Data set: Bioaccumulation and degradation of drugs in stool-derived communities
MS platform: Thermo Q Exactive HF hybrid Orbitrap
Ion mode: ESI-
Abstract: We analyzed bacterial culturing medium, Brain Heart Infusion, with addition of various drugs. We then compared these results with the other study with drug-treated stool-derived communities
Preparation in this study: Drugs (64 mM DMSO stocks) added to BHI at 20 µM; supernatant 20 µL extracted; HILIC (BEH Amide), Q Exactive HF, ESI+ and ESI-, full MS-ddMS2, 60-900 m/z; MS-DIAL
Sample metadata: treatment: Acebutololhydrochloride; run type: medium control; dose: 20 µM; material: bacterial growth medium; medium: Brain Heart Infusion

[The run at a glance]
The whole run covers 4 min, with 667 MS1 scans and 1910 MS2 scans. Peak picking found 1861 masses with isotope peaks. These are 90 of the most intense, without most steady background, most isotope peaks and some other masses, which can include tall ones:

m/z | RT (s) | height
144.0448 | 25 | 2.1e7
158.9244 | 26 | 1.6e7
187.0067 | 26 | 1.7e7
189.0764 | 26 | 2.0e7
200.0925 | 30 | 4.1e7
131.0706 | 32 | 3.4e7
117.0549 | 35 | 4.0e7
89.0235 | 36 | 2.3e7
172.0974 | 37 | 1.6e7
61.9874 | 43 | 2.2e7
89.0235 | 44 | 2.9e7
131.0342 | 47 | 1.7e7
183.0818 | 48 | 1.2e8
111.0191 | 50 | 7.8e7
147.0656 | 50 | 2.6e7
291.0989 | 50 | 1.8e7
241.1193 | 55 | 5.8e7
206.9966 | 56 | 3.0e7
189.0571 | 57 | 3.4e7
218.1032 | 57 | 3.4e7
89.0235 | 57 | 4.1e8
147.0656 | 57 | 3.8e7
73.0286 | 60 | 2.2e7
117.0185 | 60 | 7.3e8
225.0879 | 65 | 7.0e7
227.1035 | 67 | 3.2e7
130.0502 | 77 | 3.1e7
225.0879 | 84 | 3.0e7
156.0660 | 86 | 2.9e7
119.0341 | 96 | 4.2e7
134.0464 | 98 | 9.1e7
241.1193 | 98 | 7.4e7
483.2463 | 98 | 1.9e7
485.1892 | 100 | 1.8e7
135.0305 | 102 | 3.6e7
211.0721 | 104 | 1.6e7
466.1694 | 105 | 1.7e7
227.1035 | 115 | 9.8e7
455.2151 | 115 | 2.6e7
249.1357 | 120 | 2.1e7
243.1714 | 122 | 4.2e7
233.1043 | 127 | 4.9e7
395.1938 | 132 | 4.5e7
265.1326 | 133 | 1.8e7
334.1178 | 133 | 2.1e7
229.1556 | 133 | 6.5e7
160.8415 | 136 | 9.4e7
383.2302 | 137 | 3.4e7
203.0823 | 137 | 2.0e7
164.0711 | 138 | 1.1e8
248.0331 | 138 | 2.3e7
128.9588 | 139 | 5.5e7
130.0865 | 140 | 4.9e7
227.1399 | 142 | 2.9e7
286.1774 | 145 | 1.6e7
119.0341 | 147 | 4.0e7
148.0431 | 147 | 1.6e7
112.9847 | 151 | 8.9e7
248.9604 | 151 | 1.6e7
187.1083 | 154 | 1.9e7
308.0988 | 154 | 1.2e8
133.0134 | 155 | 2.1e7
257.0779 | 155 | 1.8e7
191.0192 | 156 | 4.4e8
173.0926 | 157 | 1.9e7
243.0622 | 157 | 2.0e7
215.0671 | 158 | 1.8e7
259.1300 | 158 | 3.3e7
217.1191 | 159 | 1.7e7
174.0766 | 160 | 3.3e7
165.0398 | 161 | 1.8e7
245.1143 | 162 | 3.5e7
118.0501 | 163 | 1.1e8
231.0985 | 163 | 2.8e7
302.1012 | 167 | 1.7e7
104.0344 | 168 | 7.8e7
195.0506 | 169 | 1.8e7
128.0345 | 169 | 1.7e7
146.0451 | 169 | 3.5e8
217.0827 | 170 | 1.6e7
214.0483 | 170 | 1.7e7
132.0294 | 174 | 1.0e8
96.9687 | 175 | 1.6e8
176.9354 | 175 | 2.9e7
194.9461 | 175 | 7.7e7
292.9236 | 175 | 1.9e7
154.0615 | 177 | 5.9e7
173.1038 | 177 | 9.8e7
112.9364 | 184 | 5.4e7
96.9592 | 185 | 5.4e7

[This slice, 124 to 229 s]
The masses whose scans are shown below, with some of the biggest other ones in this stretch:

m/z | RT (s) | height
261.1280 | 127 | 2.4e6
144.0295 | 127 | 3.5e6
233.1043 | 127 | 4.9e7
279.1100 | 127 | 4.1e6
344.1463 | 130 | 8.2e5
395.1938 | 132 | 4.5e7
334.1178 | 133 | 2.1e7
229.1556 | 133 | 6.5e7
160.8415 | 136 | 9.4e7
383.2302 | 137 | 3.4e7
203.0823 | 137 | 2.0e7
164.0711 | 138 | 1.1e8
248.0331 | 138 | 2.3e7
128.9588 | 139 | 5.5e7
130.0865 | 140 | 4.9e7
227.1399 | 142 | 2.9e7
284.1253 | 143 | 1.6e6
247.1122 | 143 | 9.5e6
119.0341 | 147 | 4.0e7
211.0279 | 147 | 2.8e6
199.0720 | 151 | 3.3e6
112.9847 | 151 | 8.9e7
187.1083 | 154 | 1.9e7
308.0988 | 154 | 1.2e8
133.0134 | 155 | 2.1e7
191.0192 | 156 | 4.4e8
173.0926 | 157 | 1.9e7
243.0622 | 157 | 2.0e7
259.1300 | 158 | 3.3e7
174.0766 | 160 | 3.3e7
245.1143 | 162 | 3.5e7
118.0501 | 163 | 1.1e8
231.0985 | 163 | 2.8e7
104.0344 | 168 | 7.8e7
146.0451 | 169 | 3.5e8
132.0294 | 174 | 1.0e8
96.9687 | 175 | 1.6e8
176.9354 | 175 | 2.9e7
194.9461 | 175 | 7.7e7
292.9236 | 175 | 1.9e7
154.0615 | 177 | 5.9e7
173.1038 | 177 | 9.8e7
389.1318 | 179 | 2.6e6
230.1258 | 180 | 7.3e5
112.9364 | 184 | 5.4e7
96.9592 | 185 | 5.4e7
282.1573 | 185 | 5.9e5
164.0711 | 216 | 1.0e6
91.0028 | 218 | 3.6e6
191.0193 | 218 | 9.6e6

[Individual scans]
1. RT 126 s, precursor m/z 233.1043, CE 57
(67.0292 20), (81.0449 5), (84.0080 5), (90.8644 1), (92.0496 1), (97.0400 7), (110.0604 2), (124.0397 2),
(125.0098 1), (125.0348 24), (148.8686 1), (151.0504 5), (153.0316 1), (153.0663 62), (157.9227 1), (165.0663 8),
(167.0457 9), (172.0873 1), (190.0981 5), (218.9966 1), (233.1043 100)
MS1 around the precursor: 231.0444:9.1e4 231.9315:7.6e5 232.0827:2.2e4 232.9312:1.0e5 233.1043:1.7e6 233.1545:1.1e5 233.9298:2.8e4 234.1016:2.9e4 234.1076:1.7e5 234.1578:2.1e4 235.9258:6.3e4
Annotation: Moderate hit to Cyclo(his-pro), O=C1NC(Cc2cnc[nH]2)C(=O)N2CCCC12; C11H14N4O2 as [M-H]-. The formula is firmer than the structure. Compound class: Organic acids and derivatives > Carboxylic acids and derivatives.
Annotated peaks: 233.1043: C11H13N4O2- precursor | 190.0981: C10H12N3O- (loss of HNCO) | 165.0663: C8H9N2O2- (loss of C3H4N2) | 153.0663: C7H9N2O2- (loss of C4H4N2) | 151.0504: C7H7N2O2- (loss of C4H6N2) | 125.0348: C5H5N2O2- (loss of C6H8N2) | 97.0400: C4H5N2O- (loss of C7H8N2O) | 84.0080: C3H2NO2- (loss of C8H11N3) | 81.0449: C4H5N2- (loss of C7H8N2O2) | 67.0292: C3H3N2- (loss of C8H10N2O2)

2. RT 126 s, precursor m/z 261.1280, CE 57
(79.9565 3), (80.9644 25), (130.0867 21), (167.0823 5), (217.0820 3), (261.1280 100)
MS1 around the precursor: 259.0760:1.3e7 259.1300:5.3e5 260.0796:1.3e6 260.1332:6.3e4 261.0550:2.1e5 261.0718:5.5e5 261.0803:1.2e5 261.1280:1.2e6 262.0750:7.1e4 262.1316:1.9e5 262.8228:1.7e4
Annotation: Tentative composition C11H21N2O3S-.
Structure candidates for C11H22N2O3S [M-H]-, most likely first: 0.15 methionylisoleucine, CCC(C)C(NC(=O)C(N)CCSC)C(=O)O | 0.07 Met-Leu, CSCCC(N)C(=O)NC(CC(C)C)C(=O)O | 0.78 not listed
Annotated peaks: 261.1280: C11H21N2O3S- precursor | 167.0823: C8H11N2O2- | 130.0867: C6H12NO2- (loss of C5H9NOS) | 80.9644: HO3S- (loss of C11H20N2)

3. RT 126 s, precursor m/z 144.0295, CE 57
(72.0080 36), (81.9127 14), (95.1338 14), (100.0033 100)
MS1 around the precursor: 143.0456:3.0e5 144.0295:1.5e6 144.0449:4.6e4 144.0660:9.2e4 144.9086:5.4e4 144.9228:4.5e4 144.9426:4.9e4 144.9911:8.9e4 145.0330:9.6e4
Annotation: Ion C5H6NO4-, likely [M-H]- of C5H7NO4; structure open.
Annotated peaks: 100.0033: C3H2NO3- (loss of C2H4O) | 72.0080: C2H2NO2- (loss of C3H4O2)

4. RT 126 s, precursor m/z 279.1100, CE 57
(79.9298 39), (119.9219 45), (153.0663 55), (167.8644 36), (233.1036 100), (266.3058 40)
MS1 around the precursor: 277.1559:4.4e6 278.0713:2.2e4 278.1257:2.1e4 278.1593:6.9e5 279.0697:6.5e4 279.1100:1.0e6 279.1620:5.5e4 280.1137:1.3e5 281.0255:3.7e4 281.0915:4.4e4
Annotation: Comes out with scan 1, and the two masses fit one molecule, C11H14N4O2, as [M-H]- there and [M+HCOO]- here. The ion is then C12H15N4O4-.

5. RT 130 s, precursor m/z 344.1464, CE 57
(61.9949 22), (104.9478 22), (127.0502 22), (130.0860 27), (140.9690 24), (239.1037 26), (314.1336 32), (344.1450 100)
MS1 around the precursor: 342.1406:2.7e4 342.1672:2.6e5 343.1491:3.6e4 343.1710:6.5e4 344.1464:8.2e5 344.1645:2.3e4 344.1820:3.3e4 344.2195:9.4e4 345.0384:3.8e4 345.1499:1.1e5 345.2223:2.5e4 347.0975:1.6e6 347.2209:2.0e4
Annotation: Composition C14H22N3O7-; not identified further. This ion alone may not settle the call.
Annotated peaks: 344.1450: C14H22N3O7- precursor | 314.1336: C13H20N3O6- (loss of CH2O) | 239.1037: C11H15N2O4- (loss of C3H7NO3) | 130.0860: C6H12NO2- | 127.0502: C5H7N2O2-

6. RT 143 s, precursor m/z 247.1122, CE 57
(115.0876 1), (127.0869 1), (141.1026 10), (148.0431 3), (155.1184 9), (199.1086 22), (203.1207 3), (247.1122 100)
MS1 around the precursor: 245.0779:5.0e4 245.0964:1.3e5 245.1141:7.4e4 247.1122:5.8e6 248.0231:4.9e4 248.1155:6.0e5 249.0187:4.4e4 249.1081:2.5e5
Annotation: Composition C10H19N2O3S-; not identified further. Likely class: Carboxylic acids and derivatives.
Annotated peaks: 247.1122: C10H19N2O3S- precursor | 203.1207: C9H19N2OS- (loss of CO2) | 199.1086: C9H15N2O3- (loss of CH4S) | 155.1184: C8H15N2O- (loss of C2H4O2S) | 148.0431: C5H10NO2S- (loss of C5H9NO) | 141.1026: C7H13N2O- (loss of C3H6O2S) | 127.0869: C6H11N2O- (loss of C4H8O2S) | 115.0876: C5H11N2O- (loss of C5H8O2S)

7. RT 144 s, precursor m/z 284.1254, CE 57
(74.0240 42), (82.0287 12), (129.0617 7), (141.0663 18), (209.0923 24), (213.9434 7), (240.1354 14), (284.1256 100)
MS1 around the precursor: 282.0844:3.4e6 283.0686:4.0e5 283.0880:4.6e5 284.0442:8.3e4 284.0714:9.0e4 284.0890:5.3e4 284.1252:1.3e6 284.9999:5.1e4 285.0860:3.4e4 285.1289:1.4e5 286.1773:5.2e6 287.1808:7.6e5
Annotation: Ion C12H18N3O5-, likely [M-H]- of C12H19N3O5; structure open.
Structure candidates for C12H19N3O5 [M-H]-, most likely first: 0.20 CC(C)C(NC(=O)C1CCC(=O)N1)C(=O)NCC(=O)O (in silico) | 0.80 not listed
Annotated peaks: 284.1256: C12H18N3O5- precursor | 240.1354: C11H18N3O3- (loss of CO2) | 209.0923: C10H13N2O3- (loss of C2H5NO2) | 141.0663: C6H9N2O2- (loss of C6H9NO3) | 82.0287: C4H4NO- | 74.0240: C2H4NO2-

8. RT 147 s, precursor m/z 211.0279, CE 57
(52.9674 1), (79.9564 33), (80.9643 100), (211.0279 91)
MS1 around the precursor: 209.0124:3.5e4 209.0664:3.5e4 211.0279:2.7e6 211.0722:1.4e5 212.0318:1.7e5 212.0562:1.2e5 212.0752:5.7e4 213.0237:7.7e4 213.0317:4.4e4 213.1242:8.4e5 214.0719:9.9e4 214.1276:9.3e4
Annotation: Ion C6H11O6S-, likely [M-H]- of C6H12O6S; structure open.
Structure candidates for C6H12O6S [M-H]-, most likely first: 0.08 CC1OC(CS(=O)(=O)O)C(O)C1O (in silico) | 0.04 CC1(C)OCC(C(O)S(=O)(=O)O)O1 | 0.88 not listed
Annotated peaks: 211.0279: C6H11O6S- precursor | 80.9643: HO3S- (loss of C6H10O3)

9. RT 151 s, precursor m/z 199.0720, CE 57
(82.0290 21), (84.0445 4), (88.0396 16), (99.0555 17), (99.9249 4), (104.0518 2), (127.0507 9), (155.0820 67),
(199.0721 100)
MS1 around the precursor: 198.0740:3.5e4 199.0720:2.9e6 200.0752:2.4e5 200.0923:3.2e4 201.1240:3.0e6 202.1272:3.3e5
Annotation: Composition C8H11N2O4-; not identified further. Likely class: Carboxylic acids and derivatives.
Annotated peaks: 199.0721: C8H11N2O4- precursor | 155.0820: C7H11N2O2- (loss of CO2) | 127.0507: C5H7N2O2- (loss of C3H4O2) | 99.0555: C4H7N2O- (loss of C4H4O3) | 88.0396: C3H6NO2- (loss of C5H5NO2) | 84.0445: C4H6NO- (loss of C4H5NO3) | 82.0290: C4H4NO- (loss of C4H7NO3)

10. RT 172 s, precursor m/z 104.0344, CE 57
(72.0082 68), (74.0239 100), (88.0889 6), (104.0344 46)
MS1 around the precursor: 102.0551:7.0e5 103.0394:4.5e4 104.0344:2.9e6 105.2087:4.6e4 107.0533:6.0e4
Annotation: Composition C3H6NO3-; not identified further. May be an in-source fragment.
Annotated peaks: 104.0344: C3H6NO3- precursor | 74.0239: C2H4NO2- (loss of CH2O) | 72.0082: C2H2NO2- (loss of CH4O)

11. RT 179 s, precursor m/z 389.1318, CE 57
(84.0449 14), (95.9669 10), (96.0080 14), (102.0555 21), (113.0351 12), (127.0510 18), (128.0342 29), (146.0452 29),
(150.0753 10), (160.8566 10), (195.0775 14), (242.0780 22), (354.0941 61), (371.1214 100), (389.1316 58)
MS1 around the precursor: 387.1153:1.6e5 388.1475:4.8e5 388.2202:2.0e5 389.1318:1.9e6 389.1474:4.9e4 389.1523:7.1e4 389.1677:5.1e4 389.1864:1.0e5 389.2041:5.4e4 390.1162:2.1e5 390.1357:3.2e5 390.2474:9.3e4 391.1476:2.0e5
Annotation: Composition C14H21N4O9-; not identified further. Likely class: Polypeptides.
Annotated peaks: 389.1316: C14H21N4O9- precursor | 371.1214: C14H19N4O8- (loss of H2O) | 354.0941: C14H16N3O8- (loss of H2O + NH3) | 195.0775: C9H11N2O3- (loss of C5H10N2O6) | 150.0753: C5H12NO4- | 146.0452: C5H8NO4- | 128.0342: C5H6NO3- | 127.0510: C5H7N2O2- | 113.0351: C4H5N2O2- | 102.0555: C4H8NO2- | 96.0080: C4H2NO2- | 84.0449: C4H6NO-

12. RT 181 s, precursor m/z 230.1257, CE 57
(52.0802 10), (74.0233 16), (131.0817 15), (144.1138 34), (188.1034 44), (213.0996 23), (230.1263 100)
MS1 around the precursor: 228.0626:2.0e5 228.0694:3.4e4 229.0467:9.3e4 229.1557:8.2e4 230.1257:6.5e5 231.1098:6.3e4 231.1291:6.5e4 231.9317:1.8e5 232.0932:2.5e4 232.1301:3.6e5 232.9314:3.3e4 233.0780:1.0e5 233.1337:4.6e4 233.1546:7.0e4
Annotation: Composition C8H16N5O3-; not identified further. Likely class: Carboxylic acids and derivatives.
Annotated peaks: 230.1263: C8H16N5O3- precursor | 213.0996: C8H13N4O3- (loss of NH3) | 188.1034: C7H14N3O3- (loss of CH2N2) | 144.1138: C6H14N3O- (loss of C2H2N2O2) | 131.0817: C5H11N2O2- (loss of C3H5N3O) | 74.0233: C2H4NO2- (loss of C6H12N4O)

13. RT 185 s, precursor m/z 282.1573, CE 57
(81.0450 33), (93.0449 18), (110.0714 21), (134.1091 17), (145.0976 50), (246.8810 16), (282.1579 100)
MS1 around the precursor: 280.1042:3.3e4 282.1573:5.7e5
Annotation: Ion C12H20N5O3-, likely [M-H]- of C12H21N5O3; structure open. Likely class: Carboxylic acids and derivatives.
Structure candidates for C12H21N5O3 [M-H]-, most likely first: 0.21 Histidinyl-Lysine, NCCCCC(NC(=O)C(N)Cc1c[nH]cn1)C(=O)O | 0.13 lysylhistidine, NCCCCC(N)C(=O)NC(Cc1cnc[nH]1)C(=O)O | 0.07 NC(CCCCNC(=O)C(N)Cc1cnc[nH]1)C(=O)O (in silico) | 0.59 not listed
Annotated peaks: 282.1579: C12H20N5O3- precursor | 145.0976: C6H13N2O2- (loss of C6H7N3O) | 110.0714: C5H8N3- (loss of C7H12N2O3) | 93.0449: C5H5N2- (loss of C7H15N3O3) | 81.0450: C4H5N2-

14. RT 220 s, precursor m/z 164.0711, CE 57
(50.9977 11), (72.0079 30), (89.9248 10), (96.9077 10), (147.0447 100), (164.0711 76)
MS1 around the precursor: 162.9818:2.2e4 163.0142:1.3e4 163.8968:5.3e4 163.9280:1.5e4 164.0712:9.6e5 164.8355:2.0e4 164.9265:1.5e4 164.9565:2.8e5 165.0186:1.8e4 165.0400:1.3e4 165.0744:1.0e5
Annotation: Ion C9H10NO2-, likely [M-H]- of C9H11NO2; structure open.
Annotated peaks: 164.0711: C9H10NO2- precursor | 147.0447: C9H7O2- (loss of NH3) | 72.0079: C2H2NO2- (loss of C7H8)

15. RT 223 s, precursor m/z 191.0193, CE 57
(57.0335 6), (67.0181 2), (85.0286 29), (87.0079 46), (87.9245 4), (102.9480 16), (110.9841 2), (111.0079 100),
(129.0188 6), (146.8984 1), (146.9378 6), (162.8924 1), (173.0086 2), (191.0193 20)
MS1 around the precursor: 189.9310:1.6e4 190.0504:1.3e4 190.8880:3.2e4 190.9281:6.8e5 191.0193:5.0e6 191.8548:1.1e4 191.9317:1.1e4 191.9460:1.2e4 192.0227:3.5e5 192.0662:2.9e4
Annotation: C6H8O7, seen as [M-H]-. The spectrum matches Citric acid, O=C(O)CC(O)(CC(=O)O)C(=O)O (MSI level 2). Belongs to Organic acids and derivatives > Carboxylic acids and derivatives.
Annotated peaks: 191.0193: C6H7O7- precursor | 173.0086: C6H5O6- (loss of H2O) | 129.0188: C5H5O4- (loss of CH2O3) | 111.0079: C5H3O3- (loss of CH4O4) | 87.0079: C3H3O3- (loss of C3H4O4) | 85.0286: C4H5O2- (loss of C2H2O5) | 57.0335: C3H5O- (loss of C3H2O6)

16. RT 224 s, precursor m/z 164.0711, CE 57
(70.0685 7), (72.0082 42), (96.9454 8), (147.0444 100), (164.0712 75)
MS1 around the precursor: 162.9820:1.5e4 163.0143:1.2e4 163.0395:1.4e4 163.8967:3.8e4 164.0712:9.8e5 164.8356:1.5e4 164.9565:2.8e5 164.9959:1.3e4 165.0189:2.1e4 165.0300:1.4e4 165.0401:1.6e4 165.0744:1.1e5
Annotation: Ion C9H10NO2-, likely [M-H]- of C9H11NO2; structure open.
Structure candidates for C9H11NO2 [M-H]-, most likely first: 0.16 Phenylalanine, NC(Cc1ccccc1)C(=O)O | 0.84 not listed
Annotated peaks: 164.0712: C9H10NO2- precursor | 147.0444: C9H7O2- (loss of NH3) | 72.0082: C2H2NO2- (loss of C7H8)

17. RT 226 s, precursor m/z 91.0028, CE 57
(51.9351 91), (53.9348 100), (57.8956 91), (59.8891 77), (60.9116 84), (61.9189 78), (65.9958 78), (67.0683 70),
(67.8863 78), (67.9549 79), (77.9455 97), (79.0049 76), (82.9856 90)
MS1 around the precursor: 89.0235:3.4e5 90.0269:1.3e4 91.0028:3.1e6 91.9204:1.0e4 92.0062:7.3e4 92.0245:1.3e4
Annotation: Reads as inorganic or metal-containing ion.

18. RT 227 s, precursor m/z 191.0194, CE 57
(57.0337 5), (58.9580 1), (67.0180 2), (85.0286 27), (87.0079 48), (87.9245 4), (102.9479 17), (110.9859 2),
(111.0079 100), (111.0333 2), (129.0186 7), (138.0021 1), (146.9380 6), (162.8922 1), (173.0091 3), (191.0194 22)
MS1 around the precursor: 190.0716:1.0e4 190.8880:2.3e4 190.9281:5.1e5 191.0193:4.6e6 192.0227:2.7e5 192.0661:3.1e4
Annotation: Citric acid, C6H8O7, [M-H]-, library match (level 2). SMILES C(=O)(O)CC(O)(CC(=O)O)C(=O)O.
Annotated peaks: 191.0194: C6H7O7- precursor | 173.0091: C6H5O6- (loss of H2O) | 129.0186: C5H5O4- (loss of CH2O3) | 111.0079: C5H3O3- (loss of CH4O4) | 87.0079: C3H3O3- (loss of C3H4O4) | 85.0286: C4H5O2- (loss of C2H2O5) | 57.0337: C3H5O- (loss of C3H2O6)

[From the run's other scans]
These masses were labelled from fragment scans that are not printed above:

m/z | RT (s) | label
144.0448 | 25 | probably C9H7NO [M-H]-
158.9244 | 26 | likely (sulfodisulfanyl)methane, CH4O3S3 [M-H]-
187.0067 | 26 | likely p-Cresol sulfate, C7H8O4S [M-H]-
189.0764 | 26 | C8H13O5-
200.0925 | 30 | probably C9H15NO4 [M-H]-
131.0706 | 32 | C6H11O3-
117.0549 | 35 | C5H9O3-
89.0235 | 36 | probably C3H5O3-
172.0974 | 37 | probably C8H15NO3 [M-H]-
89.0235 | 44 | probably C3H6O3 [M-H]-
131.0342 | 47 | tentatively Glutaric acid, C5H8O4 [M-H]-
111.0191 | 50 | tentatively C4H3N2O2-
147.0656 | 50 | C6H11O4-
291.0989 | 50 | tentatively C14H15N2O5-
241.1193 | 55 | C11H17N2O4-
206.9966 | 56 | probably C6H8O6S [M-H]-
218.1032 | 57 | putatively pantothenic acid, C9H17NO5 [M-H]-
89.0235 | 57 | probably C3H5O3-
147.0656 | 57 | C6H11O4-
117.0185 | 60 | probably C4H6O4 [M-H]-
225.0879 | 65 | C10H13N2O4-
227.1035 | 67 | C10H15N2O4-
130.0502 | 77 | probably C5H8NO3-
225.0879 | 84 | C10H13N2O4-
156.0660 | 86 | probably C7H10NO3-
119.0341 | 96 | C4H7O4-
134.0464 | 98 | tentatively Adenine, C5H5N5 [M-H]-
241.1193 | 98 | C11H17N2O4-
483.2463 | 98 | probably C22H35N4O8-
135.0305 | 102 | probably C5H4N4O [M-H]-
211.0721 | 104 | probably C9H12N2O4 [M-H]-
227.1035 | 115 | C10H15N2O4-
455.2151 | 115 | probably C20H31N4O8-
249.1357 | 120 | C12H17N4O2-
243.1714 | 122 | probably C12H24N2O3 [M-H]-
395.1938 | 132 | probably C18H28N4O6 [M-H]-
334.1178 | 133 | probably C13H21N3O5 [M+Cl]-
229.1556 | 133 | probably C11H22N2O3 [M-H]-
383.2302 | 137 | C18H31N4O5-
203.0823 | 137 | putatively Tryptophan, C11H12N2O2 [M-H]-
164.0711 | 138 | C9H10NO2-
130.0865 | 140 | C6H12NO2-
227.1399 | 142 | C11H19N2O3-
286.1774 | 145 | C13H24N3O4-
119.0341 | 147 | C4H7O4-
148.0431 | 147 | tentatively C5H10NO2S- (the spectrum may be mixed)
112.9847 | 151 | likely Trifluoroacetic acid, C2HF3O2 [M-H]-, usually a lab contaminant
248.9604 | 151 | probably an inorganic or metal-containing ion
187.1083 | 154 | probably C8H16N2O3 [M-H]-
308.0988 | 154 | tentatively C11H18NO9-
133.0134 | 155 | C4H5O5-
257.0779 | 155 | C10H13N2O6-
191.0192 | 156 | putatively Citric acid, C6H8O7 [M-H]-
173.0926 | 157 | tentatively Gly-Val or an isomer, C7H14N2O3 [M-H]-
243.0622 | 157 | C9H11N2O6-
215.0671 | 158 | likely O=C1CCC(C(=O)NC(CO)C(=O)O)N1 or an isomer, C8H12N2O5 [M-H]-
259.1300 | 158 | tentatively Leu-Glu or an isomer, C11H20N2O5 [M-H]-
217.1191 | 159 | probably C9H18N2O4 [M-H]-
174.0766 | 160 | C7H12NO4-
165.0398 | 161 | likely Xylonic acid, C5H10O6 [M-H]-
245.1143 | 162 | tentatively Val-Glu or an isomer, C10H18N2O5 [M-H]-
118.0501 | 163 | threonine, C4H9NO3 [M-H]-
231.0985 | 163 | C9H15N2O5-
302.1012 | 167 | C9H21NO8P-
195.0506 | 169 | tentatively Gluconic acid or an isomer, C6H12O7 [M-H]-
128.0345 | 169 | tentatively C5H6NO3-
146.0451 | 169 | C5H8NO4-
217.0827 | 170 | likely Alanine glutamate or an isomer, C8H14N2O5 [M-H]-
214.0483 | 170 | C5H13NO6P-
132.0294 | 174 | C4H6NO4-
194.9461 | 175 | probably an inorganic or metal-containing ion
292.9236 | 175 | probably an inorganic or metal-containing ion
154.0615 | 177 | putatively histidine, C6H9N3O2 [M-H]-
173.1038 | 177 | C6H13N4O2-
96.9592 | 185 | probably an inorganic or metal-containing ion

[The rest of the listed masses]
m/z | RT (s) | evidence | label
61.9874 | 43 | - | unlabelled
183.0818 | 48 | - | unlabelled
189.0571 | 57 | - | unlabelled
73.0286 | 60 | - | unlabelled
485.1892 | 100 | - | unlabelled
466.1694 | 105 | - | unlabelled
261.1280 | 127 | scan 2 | tentatively C11H21N2O3S-
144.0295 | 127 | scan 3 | probably C5H7NO4 [M-H]-
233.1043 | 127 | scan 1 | tentatively Cyclo(his-pro) or an isomer, C11H14N4O2 [M-H]-
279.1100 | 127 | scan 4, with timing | probably [M+HCOO]- of the molecule that gives 233.1043 (tentatively Cyclo(his-pro) or an isomer)
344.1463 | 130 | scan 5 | probably C14H22N3O7-
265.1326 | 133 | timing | probably [M+Cl]- of the molecule that gives 229.1556 (C11H22N2O3)
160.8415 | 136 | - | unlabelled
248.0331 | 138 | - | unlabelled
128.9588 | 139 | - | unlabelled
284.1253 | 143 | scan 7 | probably C12H19N3O5 [M-H]-
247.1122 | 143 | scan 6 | C10H19N2O3S-
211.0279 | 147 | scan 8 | probably C6H12O6S [M-H]-
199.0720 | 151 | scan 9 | C8H11N2O4-
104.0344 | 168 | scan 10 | C3H6NO3-
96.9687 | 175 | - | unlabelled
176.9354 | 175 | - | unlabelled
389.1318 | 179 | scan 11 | C14H21N4O9-
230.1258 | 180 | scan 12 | C8H16N5O3-
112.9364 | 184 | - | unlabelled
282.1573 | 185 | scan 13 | probably C12H21N5O3 [M-H]-
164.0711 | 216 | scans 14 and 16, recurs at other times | probably C9H11NO2 [M-H]- (perhaps background, or a peak's tail)
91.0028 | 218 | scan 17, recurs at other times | probably an inorganic or metal-containing ion (perhaps background, or a peak's tail)
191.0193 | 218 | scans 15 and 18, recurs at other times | putatively Citric acid, C6H8O7 [M-H]- (perhaps background, or a peak's tail)

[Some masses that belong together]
- At 127 s, 2 masses probably come from one molecule, tentatively Cyclo(his-pro) or an isomer (C11H14N4O2): 233.1043 [M-H]- and 279.1100 [M+HCOO]-.
- At 133 s, 2 masses probably come from one molecule, C11H22N2O3: 229.1556 [M-H]- and 265.1326 [M+Cl]-.